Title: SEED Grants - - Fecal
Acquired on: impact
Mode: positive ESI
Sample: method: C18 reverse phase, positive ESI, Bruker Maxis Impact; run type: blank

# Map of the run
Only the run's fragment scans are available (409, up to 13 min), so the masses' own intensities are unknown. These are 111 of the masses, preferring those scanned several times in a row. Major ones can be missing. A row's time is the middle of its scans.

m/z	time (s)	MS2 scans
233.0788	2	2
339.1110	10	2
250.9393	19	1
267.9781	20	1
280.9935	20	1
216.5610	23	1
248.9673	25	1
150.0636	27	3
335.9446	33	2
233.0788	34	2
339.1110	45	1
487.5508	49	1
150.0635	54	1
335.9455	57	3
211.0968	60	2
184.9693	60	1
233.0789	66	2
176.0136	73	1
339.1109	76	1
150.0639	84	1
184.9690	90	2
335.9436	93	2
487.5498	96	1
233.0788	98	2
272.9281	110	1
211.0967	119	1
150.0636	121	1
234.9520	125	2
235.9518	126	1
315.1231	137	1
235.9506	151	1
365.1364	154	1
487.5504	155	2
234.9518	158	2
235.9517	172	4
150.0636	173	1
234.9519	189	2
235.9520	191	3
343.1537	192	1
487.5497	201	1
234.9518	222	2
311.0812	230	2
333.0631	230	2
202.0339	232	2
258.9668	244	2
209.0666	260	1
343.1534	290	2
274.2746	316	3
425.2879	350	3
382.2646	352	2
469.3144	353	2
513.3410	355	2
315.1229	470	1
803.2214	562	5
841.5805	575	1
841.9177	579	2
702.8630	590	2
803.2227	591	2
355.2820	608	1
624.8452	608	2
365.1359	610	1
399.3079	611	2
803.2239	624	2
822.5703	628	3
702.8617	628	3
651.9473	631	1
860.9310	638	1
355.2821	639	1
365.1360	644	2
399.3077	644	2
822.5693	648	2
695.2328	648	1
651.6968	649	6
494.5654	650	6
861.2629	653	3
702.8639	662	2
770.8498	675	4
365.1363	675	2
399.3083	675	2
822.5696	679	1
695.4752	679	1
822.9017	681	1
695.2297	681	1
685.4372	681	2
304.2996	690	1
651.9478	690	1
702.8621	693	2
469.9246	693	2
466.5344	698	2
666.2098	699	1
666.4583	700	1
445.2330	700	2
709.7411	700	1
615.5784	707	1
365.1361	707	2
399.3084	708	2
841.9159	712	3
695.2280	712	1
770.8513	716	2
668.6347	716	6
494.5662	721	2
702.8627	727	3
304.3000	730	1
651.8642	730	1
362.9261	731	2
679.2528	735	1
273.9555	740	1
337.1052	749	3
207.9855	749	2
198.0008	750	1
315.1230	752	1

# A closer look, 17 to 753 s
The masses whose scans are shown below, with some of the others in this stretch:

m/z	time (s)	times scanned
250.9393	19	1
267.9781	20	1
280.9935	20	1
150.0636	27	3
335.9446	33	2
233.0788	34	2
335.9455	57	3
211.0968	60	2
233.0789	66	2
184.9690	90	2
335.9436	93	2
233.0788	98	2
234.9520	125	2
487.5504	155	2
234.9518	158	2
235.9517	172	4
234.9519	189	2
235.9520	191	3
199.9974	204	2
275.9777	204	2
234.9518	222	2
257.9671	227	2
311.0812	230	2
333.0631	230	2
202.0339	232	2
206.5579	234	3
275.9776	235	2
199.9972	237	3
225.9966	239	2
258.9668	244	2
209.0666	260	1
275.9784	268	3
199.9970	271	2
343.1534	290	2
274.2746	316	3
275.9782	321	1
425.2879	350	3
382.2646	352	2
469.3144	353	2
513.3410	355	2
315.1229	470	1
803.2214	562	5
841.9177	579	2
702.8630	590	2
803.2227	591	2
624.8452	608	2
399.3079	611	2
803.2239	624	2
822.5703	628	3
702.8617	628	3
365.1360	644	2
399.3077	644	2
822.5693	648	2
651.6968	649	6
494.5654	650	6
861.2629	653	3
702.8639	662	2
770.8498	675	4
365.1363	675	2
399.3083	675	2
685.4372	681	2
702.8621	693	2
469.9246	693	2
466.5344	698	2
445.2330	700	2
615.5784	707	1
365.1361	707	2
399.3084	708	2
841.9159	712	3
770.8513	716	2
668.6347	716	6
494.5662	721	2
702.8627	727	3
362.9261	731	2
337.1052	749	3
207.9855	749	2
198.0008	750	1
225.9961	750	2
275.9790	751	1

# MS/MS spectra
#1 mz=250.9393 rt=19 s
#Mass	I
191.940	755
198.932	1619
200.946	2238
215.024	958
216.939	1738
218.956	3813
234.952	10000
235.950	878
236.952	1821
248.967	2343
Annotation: Likely inorganic or metal-containing ion. Estimated probability 0.80.

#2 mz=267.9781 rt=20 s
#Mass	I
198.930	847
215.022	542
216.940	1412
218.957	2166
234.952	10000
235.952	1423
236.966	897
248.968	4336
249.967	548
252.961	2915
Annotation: Likely inorganic or metal-containing ion. Estimated probability 0.80.

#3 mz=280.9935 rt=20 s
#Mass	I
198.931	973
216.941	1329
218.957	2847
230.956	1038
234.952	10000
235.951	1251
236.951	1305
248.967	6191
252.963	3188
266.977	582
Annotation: Likely inorganic or metal-containing ion. Estimated probability 0.80.

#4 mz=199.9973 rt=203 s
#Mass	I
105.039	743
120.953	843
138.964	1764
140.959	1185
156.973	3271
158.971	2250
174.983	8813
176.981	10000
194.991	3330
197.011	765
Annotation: Likely inorganic or metal-containing ion. Estimated probability 0.80.

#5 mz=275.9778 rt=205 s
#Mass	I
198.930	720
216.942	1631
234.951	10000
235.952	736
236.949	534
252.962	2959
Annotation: Likely inorganic or metal-containing ion. Estimated probability 0.80.

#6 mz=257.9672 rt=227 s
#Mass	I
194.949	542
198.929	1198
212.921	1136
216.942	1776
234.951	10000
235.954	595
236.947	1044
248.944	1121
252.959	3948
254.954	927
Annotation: Likely inorganic or metal-containing ion. Estimated probability 0.80.

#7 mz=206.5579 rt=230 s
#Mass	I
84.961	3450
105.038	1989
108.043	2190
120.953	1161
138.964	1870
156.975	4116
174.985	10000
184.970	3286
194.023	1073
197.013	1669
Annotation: Likely inorganic or metal-containing ion. Estimated probability 0.80.

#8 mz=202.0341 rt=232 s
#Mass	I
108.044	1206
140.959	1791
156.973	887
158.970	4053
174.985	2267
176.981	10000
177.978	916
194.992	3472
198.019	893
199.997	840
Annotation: Likely inorganic or metal-containing ion. Estimated probability 0.80.

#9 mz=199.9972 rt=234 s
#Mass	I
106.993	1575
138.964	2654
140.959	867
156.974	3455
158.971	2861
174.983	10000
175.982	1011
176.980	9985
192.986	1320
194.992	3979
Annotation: Likely inorganic or metal-containing ion. Estimated probability 0.80.

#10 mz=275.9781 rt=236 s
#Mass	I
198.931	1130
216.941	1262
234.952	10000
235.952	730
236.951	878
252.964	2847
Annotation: Likely inorganic or metal-containing ion. Estimated probability 0.80.

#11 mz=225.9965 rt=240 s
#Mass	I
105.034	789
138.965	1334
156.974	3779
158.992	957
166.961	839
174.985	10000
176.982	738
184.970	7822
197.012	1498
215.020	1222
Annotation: Likely inorganic or metal-containing ion. Estimated probability 0.80.

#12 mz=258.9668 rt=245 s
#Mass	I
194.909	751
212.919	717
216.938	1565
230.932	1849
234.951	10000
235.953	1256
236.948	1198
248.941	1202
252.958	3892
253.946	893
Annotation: Likely inorganic or metal-containing ion. Estimated probability 0.80.

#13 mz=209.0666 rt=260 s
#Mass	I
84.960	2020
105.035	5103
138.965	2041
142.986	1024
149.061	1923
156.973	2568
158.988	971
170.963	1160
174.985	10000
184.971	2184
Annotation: Probably not a sample metabolite as such: calcium adduct ion, CaC10H17S+. Estimated probability 0.54.

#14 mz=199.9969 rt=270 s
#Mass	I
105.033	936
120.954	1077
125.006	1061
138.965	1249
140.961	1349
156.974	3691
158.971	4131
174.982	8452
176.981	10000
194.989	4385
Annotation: Likely inorganic or metal-containing ion. Estimated probability 0.80.

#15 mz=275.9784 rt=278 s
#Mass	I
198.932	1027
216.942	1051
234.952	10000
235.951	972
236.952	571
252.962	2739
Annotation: Likely inorganic or metal-containing ion. Estimated probability 0.80.

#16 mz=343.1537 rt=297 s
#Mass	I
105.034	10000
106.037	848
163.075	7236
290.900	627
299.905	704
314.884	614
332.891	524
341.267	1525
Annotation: [M+H]+ of C20H22O5; probably Di(propylene glycol) dibenzoate, CC(COCC(C)OC(=O)c1ccccc1)OC(=O)c1ccccc1 or a near isomer. Estimated probability 0.80. Class: Benzene and substituted derivatives.
Chance of each structure for C20H22O5 [M+H]+: 45% Di(propylene glycol) dibenzoate, CC(COCC(C)OC(=O)c1ccccc1)OC(=O)c1ccccc1; 11% 2-(2-benzoyloxypropoxy)propyl benzoate, CC(COC(=O)c1ccccc1)OCC(C)OC(=O)c1ccccc1; 10% 3-(3-benzoyloxypropoxy)propyl benzoate, O=C(OCCCOCCCOC(=O)c1ccccc1)c1ccccc1; 9% 2-(1-benzoyloxypropan-2-yloxy)propyl benzoate, CC(COC(=O)c1ccccc1)OC(C)COC(=O)c1ccccc1; 25% none of these

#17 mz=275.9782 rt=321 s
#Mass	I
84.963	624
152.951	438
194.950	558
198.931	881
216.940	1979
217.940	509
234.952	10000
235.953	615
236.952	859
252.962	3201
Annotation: Likely inorganic or metal-containing ion. Estimated probability 0.80.

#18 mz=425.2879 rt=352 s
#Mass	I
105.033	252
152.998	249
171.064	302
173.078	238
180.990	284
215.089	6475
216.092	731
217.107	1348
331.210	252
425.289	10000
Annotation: C22H42NaO6+; most likely C22H42O6 as [M+Na]+. No structure assigned. Estimated probability 0.75.

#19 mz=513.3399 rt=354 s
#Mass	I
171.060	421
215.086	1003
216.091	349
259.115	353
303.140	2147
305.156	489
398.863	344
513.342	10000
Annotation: C26H50NaO8+; most likely C26H50O8 as [M+Na]+. No structure assigned. Estimated probability 0.74.

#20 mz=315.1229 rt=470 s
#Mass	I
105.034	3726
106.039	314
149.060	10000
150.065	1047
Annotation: [M+H]+ of C18H18O5; probably Diethylene glycol dibenzoate, O=C(OCCOCCOC(=O)c1ccccc1)c1ccccc1 or a near isomer. Estimated probability 0.89.
Chance of each structure for C18H18O5 [M+H]+: 42% Diethylene glycol dibenzoate, O=C(OCCOCCOC(=O)c1ccccc1)c1ccccc1; 58% none of these

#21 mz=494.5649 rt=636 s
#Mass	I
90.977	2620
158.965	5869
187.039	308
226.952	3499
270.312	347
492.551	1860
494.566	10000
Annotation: Likely inorganic or metal-containing ion. Estimated probability 0.80.

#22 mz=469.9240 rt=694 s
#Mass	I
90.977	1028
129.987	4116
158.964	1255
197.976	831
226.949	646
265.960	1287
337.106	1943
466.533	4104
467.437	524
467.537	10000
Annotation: Likely inorganic or metal-containing ion. Estimated probability 0.80.

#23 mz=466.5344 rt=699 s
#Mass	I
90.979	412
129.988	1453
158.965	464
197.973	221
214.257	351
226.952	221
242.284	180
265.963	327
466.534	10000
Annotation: Likely inorganic or metal-containing ion. Estimated probability 0.80.

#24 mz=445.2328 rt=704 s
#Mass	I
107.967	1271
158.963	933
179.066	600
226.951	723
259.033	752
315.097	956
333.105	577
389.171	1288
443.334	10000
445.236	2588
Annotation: Neutral losses: C4H8 to 389.171. Tentative composition C20H39NaO7P+. Much of the strong signal is not assigned to this ion.

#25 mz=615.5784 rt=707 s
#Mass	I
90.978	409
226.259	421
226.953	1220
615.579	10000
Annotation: Likely inorganic or metal-containing ion. A better scan would help confirm this. Estimated probability 0.78.

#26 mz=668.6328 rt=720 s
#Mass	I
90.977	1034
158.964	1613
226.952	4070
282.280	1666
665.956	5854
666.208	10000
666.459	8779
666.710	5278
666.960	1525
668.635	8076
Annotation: Composition C45H82NO2+; not identified further. Much of the strong signal is not assigned to this ion.

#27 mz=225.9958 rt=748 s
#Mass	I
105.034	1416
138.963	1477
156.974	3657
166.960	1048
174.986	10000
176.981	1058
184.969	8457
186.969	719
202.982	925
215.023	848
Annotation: Likely inorganic or metal-containing ion. Estimated probability 0.80.

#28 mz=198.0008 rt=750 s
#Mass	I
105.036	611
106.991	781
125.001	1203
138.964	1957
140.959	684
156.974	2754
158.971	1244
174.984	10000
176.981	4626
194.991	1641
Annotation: Likely inorganic or metal-containing ion. Estimated probability 0.80.

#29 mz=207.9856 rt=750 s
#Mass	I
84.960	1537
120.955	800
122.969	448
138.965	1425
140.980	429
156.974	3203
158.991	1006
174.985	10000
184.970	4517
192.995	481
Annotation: Likely inorganic or metal-containing ion. Estimated probability 0.80.

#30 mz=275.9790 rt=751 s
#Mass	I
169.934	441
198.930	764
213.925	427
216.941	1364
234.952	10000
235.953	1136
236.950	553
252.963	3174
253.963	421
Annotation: Likely inorganic or metal-containing ion. Estimated probability 0.80.

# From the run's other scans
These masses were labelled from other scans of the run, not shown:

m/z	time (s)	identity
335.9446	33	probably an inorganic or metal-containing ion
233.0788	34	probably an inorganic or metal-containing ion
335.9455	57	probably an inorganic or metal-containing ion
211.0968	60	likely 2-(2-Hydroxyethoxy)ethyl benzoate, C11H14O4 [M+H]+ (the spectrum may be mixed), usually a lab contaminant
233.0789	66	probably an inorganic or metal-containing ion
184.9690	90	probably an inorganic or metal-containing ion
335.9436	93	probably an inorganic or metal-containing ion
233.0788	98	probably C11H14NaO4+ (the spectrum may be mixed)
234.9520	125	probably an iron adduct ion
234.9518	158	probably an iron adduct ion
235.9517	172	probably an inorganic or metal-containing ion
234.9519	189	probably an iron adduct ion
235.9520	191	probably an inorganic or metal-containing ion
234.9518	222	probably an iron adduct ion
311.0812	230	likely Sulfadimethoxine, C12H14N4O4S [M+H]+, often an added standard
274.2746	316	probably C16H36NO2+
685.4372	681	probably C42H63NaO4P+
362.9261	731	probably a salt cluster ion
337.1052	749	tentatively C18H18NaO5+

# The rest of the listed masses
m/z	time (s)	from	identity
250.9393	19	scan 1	probably an inorganic or metal-containing ion
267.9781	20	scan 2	probably an inorganic or metal-containing ion
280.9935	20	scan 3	probably an inorganic or metal-containing ion
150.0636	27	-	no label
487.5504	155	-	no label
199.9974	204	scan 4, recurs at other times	probably an inorganic or metal-containing ion (perhaps background, or a peak's tail)
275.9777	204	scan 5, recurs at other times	probably an inorganic or metal-containing ion (perhaps background, or a peak's tail)
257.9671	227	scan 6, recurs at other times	probably an inorganic or metal-containing ion (perhaps background, or a peak's tail)
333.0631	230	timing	probably [M+Na]+ of the molecule that gives 311.0812 (likely Sulfadimethoxine), often an added standard
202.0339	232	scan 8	probably an inorganic or metal-containing ion
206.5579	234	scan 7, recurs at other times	probably an inorganic or metal-containing ion (perhaps background, or a peak's tail)
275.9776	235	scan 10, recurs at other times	probably an inorganic or metal-containing ion (perhaps background, or a peak's tail)
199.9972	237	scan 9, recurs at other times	probably an inorganic or metal-containing ion (perhaps background, or a peak's tail)
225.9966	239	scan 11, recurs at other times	probably an inorganic or metal-containing ion (perhaps background, or a peak's tail)
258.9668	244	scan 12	probably an inorganic or metal-containing ion
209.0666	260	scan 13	probably a calcium adduct ion
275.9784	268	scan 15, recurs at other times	probably an inorganic or metal-containing ion (perhaps background, or a peak's tail)
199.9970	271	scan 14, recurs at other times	probably an inorganic or metal-containing ion (perhaps background, or a peak's tail)
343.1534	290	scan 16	likely Di(propylene glycol) dibenzoate or an isomer, C20H22O5 [M+H]+, usually a lab contaminant
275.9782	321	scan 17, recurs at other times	probably an inorganic or metal-containing ion (perhaps background, or a peak's tail)
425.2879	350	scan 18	probably C22H42O6 [M+Na]+
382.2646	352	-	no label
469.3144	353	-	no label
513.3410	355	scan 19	probably C26H50O8 [M+Na]+
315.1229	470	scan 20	likely Diethylene glycol dibenzoate or an isomer, C18H18O5 [M+H]+, usually a lab contaminant
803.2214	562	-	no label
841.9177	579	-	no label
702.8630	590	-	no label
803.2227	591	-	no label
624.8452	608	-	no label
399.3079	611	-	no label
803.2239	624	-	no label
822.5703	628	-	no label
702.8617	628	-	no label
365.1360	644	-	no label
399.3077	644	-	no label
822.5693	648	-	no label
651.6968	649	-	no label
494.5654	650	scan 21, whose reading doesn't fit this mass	no label
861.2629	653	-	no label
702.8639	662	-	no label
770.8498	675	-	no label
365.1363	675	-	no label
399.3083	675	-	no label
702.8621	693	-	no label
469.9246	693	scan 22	probably an inorganic or metal-containing ion
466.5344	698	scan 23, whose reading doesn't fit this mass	no label
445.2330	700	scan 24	tentatively C20H39NaO7P+ (the spectrum may be mixed)
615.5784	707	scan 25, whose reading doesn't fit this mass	no label
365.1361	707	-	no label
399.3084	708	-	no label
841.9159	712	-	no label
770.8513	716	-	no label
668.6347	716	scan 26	probably C45H82NO2+ (the spectrum may be mixed)
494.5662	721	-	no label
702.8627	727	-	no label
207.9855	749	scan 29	probably an inorganic or metal-containing ion
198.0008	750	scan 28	probably an inorganic or metal-containing ion
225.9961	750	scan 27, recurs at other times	probably an inorganic or metal-containing ion (perhaps background, or a peak's tail)
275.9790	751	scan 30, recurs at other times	probably an inorganic or metal-containing ion (perhaps background, or a peak's tail)

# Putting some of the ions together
- At 230 s, 2 masses probably come from one molecule, likely Sulfadimethoxine (C12H14N4O4S), often an added standard: 311.0812 [M+H]+ and 333.0631 [M+Na]+.